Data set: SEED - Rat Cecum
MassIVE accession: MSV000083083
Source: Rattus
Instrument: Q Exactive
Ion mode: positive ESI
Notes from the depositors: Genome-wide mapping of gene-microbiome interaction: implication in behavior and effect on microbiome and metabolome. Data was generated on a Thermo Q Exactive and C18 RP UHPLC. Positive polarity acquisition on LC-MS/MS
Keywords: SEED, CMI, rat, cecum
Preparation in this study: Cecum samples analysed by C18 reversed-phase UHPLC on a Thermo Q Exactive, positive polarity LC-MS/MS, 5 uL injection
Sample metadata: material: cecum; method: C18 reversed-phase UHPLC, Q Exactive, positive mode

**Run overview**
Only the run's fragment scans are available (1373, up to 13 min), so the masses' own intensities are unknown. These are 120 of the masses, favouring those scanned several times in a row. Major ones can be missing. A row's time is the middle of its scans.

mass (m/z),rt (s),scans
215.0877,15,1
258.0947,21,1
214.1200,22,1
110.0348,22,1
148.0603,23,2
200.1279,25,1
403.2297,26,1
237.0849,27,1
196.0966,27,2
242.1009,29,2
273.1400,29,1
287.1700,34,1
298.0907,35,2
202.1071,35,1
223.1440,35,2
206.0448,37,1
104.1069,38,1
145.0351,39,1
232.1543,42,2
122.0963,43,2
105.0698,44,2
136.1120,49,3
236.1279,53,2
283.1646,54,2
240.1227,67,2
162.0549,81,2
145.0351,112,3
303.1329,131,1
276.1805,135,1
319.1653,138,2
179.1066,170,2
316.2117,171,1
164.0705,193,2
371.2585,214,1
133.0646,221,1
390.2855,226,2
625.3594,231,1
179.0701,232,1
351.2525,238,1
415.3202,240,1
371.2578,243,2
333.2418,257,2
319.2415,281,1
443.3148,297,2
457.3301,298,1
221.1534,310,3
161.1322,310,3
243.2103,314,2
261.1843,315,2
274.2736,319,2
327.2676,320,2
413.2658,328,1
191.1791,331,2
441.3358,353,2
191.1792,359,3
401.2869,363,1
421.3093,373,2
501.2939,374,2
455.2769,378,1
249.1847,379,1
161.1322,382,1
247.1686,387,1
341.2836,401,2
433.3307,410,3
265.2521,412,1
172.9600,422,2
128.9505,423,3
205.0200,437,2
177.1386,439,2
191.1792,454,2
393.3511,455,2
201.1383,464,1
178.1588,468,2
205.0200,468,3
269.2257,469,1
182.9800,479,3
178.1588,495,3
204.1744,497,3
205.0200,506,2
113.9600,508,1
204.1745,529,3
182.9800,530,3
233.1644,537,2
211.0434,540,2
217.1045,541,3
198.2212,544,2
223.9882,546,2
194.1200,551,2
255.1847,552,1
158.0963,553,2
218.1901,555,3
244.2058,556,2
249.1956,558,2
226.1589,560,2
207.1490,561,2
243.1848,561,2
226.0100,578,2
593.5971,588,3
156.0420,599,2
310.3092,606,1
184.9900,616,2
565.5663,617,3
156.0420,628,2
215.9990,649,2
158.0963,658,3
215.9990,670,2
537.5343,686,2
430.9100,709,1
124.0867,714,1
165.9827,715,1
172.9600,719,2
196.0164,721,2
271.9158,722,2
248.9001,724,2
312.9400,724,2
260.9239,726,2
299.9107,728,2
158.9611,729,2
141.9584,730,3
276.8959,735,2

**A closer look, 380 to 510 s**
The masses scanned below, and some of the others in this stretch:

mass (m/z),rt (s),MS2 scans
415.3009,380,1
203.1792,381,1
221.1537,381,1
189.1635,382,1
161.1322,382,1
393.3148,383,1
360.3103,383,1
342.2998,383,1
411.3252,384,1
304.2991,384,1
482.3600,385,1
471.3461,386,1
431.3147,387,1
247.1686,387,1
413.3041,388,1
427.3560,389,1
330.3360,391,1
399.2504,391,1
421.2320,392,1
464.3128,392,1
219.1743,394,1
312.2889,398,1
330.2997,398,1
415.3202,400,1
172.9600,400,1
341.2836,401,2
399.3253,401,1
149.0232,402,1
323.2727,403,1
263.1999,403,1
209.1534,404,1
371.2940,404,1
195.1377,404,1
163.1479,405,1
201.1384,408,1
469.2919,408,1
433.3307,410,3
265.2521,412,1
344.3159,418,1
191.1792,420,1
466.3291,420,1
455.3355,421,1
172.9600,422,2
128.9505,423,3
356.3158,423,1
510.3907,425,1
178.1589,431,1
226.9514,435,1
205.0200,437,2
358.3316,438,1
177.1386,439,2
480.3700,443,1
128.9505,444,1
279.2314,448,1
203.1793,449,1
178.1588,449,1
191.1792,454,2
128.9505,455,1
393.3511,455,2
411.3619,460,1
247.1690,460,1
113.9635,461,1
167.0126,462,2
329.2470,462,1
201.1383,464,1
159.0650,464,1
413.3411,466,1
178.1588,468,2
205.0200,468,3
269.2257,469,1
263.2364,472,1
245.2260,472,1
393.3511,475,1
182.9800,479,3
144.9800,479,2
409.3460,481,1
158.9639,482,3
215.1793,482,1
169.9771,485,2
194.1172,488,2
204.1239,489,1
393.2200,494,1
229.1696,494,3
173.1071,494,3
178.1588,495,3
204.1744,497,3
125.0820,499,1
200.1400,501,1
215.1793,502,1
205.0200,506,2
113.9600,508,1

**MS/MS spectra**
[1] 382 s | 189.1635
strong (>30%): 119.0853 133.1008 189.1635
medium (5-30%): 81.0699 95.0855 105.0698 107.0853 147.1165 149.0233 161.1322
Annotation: The ion is C14H21+.
Fragment ions:
  81.0699 C6H9+
  95.0855 C7H11+
  105.0698 C8H9+
  107.0853 C8H11+
  119.0853 C9H11+
  133.1008 C10H13+
  147.1165 C11H15+
  161.1322 C12H17+
  189.1635 precursor

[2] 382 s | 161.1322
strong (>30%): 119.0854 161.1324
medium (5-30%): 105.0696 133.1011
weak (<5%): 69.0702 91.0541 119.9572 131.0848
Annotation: The ion is C12H17+.
Fragment ions:
  69.0702 C5H9+
  91.0541 C7H7+
  105.0696 C8H9+
  119.0854 C9H11+
  131.0848 C10H11+
  133.1011 C10H13+
  161.1324 precursor

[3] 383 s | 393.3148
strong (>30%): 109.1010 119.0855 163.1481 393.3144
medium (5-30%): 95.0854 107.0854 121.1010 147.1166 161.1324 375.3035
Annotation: The ion is C28H41O+.
Fragment ions:
  95.0854 C7H11+
  107.0854 C8H11+
  109.1010 C8H13+
  119.0855 C9H11+
  121.1010 C9H13+
  147.1166 C11H15+
  161.1324 C12H17+
  163.1481 C12H19+
  375.3035 C28H39+
  393.3144 precursor

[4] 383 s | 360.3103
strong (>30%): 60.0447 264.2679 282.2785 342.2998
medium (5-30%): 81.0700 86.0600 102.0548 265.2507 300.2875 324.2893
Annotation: Lipid Cer 20:0;O3 (C20H41NO4, [M+H]+), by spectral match. (ceramide).
Fragment ions:
  60.0447 C2H6NO+
  81.0700 C6H9+
  86.0600 C4H8NO+
  102.0548 C4H8NO2+
  264.2679 C18H34N+
  282.2785 C18H36NO+
  324.2893 C20H38NO2+
  342.2998 C20H40NO3+

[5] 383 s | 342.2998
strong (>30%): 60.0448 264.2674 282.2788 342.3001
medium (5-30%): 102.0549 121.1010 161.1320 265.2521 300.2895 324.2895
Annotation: Appears at about the same time as scan 4, and together they fit one molecule, C20H41NO4, as [M+H]+ there and [M+H-H2O]+ here. So this ion is probably C20H40NO3+.
Fragment ions:
  60.0448 C2H6NO+
  102.0549 C4H8NO2+
  121.1010 C9H13+
  161.1320 C12H17+
  264.2674 C18H34N+
  265.2521 C18H33O+
  282.2788 C18H36NO+
  300.2895 C18H38NO2+
  324.2895 C20H38NO2+
  342.3001 precursor

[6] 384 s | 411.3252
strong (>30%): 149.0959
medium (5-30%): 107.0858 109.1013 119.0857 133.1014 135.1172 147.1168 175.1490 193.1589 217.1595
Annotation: The ion is C28H43O2+.
Fragment ions:
  107.0858 C8H11+
  109.1013 C8H13+
  119.0857 C9H11+
  133.1014 C10H13+
  135.1172 C10H15+
  147.1168 C11H15+
  149.0959 C10H13O+
  193.1589 C13H21O+

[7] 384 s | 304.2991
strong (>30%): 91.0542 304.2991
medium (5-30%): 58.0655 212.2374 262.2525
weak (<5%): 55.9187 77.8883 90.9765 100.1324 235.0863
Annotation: Benzododecinium, CCCCCCCCCCCC[N+](C)(C)Cc1ccccc1 or a close isomer (C21H38N, [M]+). Likely class: Benzene and substituted derivatives.
Fragment ions:
  58.0655 C3H8N+
  91.0542 C7H7+
  212.2374 C14H30N+
  262.2525 C18H32N+
  304.2991 precursor

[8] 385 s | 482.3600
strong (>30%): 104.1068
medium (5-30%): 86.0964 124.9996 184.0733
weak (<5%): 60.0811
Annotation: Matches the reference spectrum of LPC O-16:0: C24H52NO6P, ion [M+H]+. Class: ether lysophosphatidylcholine.
Fragment ions:
  60.0811 C3H10N+
  86.0964 C5H12N+
  104.1068 C5H14NO+
  124.9996 C2H6O4P+
  184.0733 C5H15NO4P+

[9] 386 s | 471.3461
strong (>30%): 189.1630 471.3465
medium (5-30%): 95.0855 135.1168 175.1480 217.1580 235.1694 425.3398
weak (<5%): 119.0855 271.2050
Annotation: Tentative: enoxolone (C30H46O4, [M+H]+), CC1(C(=O)O)CCC2(C)CCC3(C)C(=CC(=O)C4C5(C)CCC(O)C(C)(C)C5CCC43C)C2C1, or a close isomer. The isomer CC1(C(=O)O)CCC2(C)CCC3(C)C(=C2C1)CC(=O)C1C2(C)CCC(O)C(C)(C)C2CCC13C fits about as well. Compound class: Prenol lipids.
Fragment ions:
  95.0855 C7H11+
  135.1168 C10H15+
  175.1480 C13H19+
  189.1630 C14H21+
  217.1580 C15H21O+
  235.1694 C15H23O2+
  271.2050 C19H27O+
  425.3398 C29H45O2+
  471.3465 precursor

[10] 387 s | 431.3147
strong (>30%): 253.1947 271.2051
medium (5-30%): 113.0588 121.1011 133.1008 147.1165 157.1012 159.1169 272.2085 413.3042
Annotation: The ion is C27H43O4+. Likely class: Steroids and steroid derivatives.
Fragment ions:
  113.0588 C6H9O2+
  121.1011 C9H13+
  133.1008 C10H13+
  147.1165 C11H15+
  157.1012 C12H13+
  159.1169 C12H15+
  253.1947 C19H25+
  271.2051 C19H27O+
  413.3042 C27H41O3+

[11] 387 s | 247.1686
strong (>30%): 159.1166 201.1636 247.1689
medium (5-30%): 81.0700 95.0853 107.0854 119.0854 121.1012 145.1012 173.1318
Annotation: The ion is C16H23O2+.
Fragment ions:
  81.0700 C6H9+
  95.0853 C7H11+
  107.0854 C8H11+
  119.0854 C9H11+
  121.1012 C9H13+
  145.1012 C11H13+
  159.1166 C12H15+
  173.1318 C13H17+
  201.1636 C15H21+
  247.1689 precursor
Possible structures for C16H22O2 [M+H]+ (probability):
  C=C1CCCC2(C)CC3OC(=O)C4(CC4)C3CC12, p=19%
  CC1=C2C3OC(=O)C(C)(C)C3CCC2(C)C=CC1, p=3%
  none of these, p=78%

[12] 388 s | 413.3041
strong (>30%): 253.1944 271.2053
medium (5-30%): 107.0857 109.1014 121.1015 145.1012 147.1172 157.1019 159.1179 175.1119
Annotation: The ion is C27H41O3+. Likely class: Steroids and steroid derivatives.
Fragment ions:
  107.0857 C8H11+
  109.1014 C8H13+
  121.1015 C9H13+
  145.1012 C11H13+
  147.1172 C11H15+
  157.1019 C12H13+
  175.1119 C12H15O+
  253.1944 C19H25+
  271.2053 C19H27O+
Possible structures for C27H40O3 [M+H]+ (probability):
  C=C1CCC2(OC1)OC1CC3C4CC=C5CCCC(O)C5(C)C4CCC3(C)C1C2C, p=24%
  Episceptrumgenin, C=C1CCC2(OC1)OC1CC3C4CC=C5CC(O)CCC5(C)C4CCC3(C)C1C2C, p=19%
  none of these, p=57%

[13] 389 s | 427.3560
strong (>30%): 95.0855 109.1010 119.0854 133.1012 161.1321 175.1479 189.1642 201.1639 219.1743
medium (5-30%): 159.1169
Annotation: The ion is C29H47O2+. Likely class: Prenol lipids.
Fragment ions:
  95.0855 C7H11+
  109.1010 C8H13+
  119.0854 C9H11+
  133.1012 C10H13+
  159.1169 C12H15+
  161.1321 C12H17+
  175.1479 C13H19+
  189.1642 C14H21+
  201.1639 C15H21+
  219.1743 C15H23O+

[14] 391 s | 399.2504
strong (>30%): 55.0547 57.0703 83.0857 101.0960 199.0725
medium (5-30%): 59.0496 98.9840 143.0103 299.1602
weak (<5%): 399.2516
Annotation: Best structure, with high confidence: Tri(butoxyethyl)phosphate, CCCCOCCOP(=O)(OCCOCCCC)OCCOCCCC (C18H39O7P, [M+H]+). Likely class: Organic phosphoric acids and derivatives.
Fragment ions:
  55.0547 C4H7+
  57.0703 C4H9+ from *CCCC
  59.0496 C3H7O+
  83.0857 C6H11+
  98.9840 H4O4P+
  101.0960 C6H13O+ from *CCOCCCC
  143.0103 C2H8O5P+
  199.0725 C6H16O5P+
  399.2516 precursor
Possible structures for C18H39O7P [M+H]+ (probability):
  Tri(butoxyethyl)phosphate, CCCCOCCOP(=O)(OCCOCCCC)OCCOCCCC, p=97%
  none of these, p=3%

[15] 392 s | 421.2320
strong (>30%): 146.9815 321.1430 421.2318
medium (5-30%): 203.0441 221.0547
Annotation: Elutes with scan 14, and together they fit one molecule, C18H39O7P, as [M+H]+ there and [M+Na]+ here. That would make the ion C18H39NaO7P+.
Fragment ions:
  146.9815 C2H5NaO4P+
  203.0441 C6H13NaO4P+
  221.0547 C6H15NaO5P+
  321.1430 C12H27NaO6P+
  421.2318 precursor
Possible structures for C18H39O7P [M+Na]+ (probability):
  Tri(butoxyethyl)phosphate, CCCCOCCOP(=O)(OCCOCCCC)OCCOCCCC, p=17%
  none of these, p=83%

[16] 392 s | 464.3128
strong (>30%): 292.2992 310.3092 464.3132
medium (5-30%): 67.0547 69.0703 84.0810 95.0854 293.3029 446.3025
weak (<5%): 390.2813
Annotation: C23H47NO6P+; most likely C23H46NO6P as [M+H]+. No structure assigned. Likely class: Glycerophospholipids.
Fragment ions:
  67.0547 C5H7+
  69.0703 C5H9+
  84.0810 C5H10N+
  95.0854 C7H11+
  292.2992 C20H38N+
  310.3092 C20H40NO+
  446.3025 C23H45NO5P+
  464.3132 precursor
Possible structures for C23H46NO6P [M+H]+ (probability):
  CCCCCC=CCC=CCCCCCCCCNCCOP(=O)(O)OCC(O)CO (in silico), p=13%
  none of these, p=87%

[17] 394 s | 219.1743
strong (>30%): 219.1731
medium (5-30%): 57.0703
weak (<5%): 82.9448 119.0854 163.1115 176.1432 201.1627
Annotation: Ion formula probably C15H23O+.
Fragment ions:
  57.0703 C4H9+
  119.0854 C9H11+
  163.1115 C11H15O+
  201.1627 C15H21+
  219.1731 precursor

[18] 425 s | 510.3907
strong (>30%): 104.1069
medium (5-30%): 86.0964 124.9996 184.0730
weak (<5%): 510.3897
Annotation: C26H56NO6P, seen as [M+H]+: LPC O-18:0. Branching and the place of the chain on the backbone are not determined. Belongs to ether lysophosphatidylcholine.
Fragment ions:
  86.0964 C5H12N+
  104.1069 C5H14NO+
  124.9996 C2H6O4P+
  184.0730 C5H15NO4P+
  510.3897 precursor

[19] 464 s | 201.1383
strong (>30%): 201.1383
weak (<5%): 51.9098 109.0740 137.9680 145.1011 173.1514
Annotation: C13H17N2+; most likely C13H16N2 as [M+H]+. No structure assigned.

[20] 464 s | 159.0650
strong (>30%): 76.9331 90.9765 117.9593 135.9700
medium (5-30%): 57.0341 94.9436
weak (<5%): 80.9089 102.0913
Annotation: Likely inorganic or metal-containing ion.

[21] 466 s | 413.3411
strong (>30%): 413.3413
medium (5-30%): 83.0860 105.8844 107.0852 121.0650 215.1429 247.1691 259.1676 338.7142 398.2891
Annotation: Ion formula probably C28H45O2+.
Fragment ions:
  83.0860 C6H11+
  107.0852 C8H11+
  121.0650 C8H9O+
  215.1429 C15H19O+
  247.1691 C16H23O2+
  413.3413 precursor
Possible structures (probability):
  Calicoferol C, C=C(CCC(C)C1CCC2C(CCc3cc(O)ccc3C)C(O)CCC12C)C(C)C as [M+H]+, p=9%
  Cc1ccc(O)cc1CCC1(O)C(O)CCC2(C)C(C(C)CCC(C)C(C)C)CCC21 as [M+H-H2O]+, p=5%
  none of these, p=86%

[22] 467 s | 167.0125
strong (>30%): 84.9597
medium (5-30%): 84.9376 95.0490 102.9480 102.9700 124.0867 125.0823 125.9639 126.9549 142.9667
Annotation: Likely inorganic or metal-containing ion.

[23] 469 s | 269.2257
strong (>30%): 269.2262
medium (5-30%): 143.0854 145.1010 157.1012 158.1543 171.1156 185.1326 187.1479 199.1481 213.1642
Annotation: Ion formula probably C20H29+.
Fragment ions:
  143.0854 C11H11+
  145.1010 C11H13+
  157.1012 C12H13+
  171.1156 C13H15+
  185.1326 C14H17+
  187.1479 C14H19+
  199.1481 C15H19+
  213.1642 C16H21+
  269.2262 precursor

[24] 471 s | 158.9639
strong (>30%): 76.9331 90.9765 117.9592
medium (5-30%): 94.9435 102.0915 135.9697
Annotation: Likely salt cluster ion.

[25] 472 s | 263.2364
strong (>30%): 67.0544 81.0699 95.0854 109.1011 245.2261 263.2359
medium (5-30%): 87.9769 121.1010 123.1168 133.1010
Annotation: The ion is C18H31O+. Likely class: Fatty Acyls.
Fragment ions:
  67.0544 C5H7+
  81.0699 C6H9+
  95.0854 C7H11+
  109.1011 C8H13+
  121.1010 C9H13+
  123.1168 C9H15+
  133.1010 C10H13+
  245.2261 C18H29+
  263.2359 precursor

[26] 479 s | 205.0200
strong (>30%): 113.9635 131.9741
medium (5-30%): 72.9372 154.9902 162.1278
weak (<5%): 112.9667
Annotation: Likely inorganic or metal-containing ion.

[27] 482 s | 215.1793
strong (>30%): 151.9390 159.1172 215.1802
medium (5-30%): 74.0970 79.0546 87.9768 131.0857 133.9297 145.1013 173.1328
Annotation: The ion is C16H23+. This scan alone may not settle the call.
Fragment ions:
  79.0546 C6H7+
  131.0857 C10H11+
  145.1013 C11H13+
  159.1172 C12H15+
  173.1328 C13H17+
  215.1802 precursor

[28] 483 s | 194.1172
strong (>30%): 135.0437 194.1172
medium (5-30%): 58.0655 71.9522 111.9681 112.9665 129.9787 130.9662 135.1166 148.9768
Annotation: C11H16NO2+; most likely C11H16NO2 as [M]+. No structure assigned.

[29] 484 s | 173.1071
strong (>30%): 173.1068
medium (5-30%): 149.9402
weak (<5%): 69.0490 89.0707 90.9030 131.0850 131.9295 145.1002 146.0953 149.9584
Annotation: Likely inorganic or metal-containing ion. This scan alone may not settle the call.

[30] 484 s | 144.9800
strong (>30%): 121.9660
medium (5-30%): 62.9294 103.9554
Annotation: Likely inorganic or metal-containing ion. This scan alone may not settle the call.

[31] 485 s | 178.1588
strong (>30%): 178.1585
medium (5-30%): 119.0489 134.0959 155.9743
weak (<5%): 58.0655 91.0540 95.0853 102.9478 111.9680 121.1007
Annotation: Ion formula probably C12H20N+.
Fragment ions:
  58.0655 C3H8N+
  91.0540 C7H7+
  95.0853 C7H11+
  121.1007 C9H13+
  134.0959 C9H12N+
  178.1585 precursor

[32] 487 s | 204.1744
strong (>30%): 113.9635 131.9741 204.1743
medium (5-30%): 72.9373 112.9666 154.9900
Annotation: Ion formula probably C14H22N+. Another ion of the same compound would help confirm this. Much of the strong signal is not assigned to this ion.

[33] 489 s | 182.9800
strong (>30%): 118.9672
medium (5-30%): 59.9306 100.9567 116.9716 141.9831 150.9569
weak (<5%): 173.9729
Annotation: Likely inorganic or metal-containing ion.

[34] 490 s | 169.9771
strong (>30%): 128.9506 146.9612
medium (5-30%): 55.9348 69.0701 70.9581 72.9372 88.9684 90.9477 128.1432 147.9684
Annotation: Likely inorganic or metal-containing ion.

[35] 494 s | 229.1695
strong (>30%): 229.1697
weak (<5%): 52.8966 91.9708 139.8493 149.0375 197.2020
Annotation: Ion formula probably C15H21N2+. This scan alone may not settle the call.

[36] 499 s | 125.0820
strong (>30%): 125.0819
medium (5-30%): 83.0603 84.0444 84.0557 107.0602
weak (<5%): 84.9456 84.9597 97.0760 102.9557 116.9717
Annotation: Fragments with one fitting formula: 97.0760 C5H9N2+, 84.0557 C3H6N3+, 84.0444 C4H6NO+, 83.0603 C4H7N2+.

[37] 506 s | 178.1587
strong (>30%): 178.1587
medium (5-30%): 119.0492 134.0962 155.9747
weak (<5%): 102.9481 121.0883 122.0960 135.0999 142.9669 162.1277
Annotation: Ion formula probably C12H20N+.

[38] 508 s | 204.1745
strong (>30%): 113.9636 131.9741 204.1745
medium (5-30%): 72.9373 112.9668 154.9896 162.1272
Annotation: The ion is C14H22N+. Another ion of the same compound would help confirm this. Much of the strong signal is not assigned to this ion.

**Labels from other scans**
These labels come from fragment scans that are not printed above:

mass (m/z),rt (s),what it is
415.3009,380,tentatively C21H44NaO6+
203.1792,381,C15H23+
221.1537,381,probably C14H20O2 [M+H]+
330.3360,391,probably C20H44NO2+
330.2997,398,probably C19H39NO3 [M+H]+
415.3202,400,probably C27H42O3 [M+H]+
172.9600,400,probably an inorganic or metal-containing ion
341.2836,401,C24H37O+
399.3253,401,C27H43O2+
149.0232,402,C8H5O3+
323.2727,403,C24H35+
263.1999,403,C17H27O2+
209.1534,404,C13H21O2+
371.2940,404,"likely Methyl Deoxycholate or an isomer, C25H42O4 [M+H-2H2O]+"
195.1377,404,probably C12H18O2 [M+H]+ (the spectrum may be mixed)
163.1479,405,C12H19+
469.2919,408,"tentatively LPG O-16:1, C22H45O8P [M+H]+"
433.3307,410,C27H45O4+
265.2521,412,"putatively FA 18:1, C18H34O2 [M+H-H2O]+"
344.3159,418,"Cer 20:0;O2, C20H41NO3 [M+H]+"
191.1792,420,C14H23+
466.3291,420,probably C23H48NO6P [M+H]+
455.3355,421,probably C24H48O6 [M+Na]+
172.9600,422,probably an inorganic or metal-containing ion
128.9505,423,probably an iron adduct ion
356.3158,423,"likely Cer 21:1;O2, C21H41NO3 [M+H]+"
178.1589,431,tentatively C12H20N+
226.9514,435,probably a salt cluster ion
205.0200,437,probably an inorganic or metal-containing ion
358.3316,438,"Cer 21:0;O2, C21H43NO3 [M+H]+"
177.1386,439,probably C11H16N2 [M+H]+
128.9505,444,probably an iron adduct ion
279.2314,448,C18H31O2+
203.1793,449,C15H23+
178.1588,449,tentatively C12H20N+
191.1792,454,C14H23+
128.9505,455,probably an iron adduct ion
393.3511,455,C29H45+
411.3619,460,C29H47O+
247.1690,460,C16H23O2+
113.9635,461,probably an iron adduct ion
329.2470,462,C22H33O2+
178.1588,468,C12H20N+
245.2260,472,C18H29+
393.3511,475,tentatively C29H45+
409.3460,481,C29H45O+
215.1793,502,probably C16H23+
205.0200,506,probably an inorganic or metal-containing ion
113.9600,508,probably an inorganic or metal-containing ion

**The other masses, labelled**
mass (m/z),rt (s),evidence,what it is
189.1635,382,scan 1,C14H21+
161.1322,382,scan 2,C12H17+
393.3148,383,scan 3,C28H41O+
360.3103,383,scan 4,"putatively Cer 20:0;O3, C20H41NO4 [M+H]+"
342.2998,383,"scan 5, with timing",probably [M+H-H2O]+ of the molecule that gives 360.3103 (putatively Cer 20:0;O3)
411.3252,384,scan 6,C28H43O2+
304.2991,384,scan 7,"Benzododecinium or an isomer, C21H38N [M]+, usually a lab contaminant"
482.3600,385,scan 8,"putatively LPC O-16:0, C24H52NO6P [M+H]+"
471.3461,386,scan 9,"tentatively enoxolone or an isomer, C30H46O4 [M+H]+"
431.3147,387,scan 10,C27H43O4+
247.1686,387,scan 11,C16H23O2+
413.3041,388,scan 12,C27H41O3+
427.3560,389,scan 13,C29H47O2+
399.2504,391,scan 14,"Tri(butoxyethyl)phosphate, C18H39O7P [M+H]+, usually a lab contaminant"
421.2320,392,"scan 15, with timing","probably [M+Na]+ of the molecule that gives 399.2504 (Tri(butoxyethyl)phosphate), usually a lab contaminant"
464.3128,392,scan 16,probably C23H46NO6P [M+H]+
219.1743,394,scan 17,tentatively C15H23O+
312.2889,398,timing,probably [M+H-H2O]+ of the molecule that gives 330.2997 (C19H39NO3)
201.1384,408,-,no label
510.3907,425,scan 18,"putatively LPC O-18:0, C26H56NO6P [M+H]+"
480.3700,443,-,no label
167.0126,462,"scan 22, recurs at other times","probably an inorganic or metal-containing ion (perhaps background, or a peak's tail)"
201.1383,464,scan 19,probably C13H16N2 [M+H]+
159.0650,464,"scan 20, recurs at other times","probably an inorganic or metal-containing ion (perhaps background, or a peak's tail)"
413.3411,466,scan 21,tentatively C28H45O2+
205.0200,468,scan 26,probably an inorganic or metal-containing ion
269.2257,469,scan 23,tentatively C20H29+
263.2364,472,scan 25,C18H31O+
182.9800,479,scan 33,probably an inorganic or metal-containing ion
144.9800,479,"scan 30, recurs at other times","probably an inorganic or metal-containing ion (perhaps background, or a peak's tail)"
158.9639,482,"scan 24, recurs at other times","probably a salt cluster ion (perhaps background, or a peak's tail)"
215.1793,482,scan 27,probably C16H23+
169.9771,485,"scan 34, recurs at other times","probably an inorganic or metal-containing ion (perhaps background, or a peak's tail)"
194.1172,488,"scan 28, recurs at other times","probably C11H16NO2 [M]+ (perhaps background, or a peak's tail)"
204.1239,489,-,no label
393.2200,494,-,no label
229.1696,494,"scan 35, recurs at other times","tentatively C15H21N2+ (perhaps background, or a peak's tail)"
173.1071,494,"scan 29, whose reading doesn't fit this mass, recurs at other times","no label (perhaps background, or a peak's tail)"
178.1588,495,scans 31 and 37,tentatively C12H20N+
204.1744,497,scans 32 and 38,tentatively C14H22N+ (the spectrum may be mixed)
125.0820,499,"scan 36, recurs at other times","no label (perhaps background, or a peak's tail)"
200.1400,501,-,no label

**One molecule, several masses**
- At 383 s, 2 masses probably come from one molecule, putatively Cer 20:0;O3 (C20H41NO4): 360.3103 [M+H]+ and 342.2998 [M+H-H2O]+.
- At 391 s, 2 masses probably come from one molecule, Tri(butoxyethyl)phosphate (C18H39O7P), usually a lab contaminant: 399.2504 [M+H]+ and 421.2320 [M+Na]+.
- At 398 s, 2 masses probably come from one molecule, C19H39NO3: 330.2997 [M+H]+ and 312.2889 [M+H-H2O]+.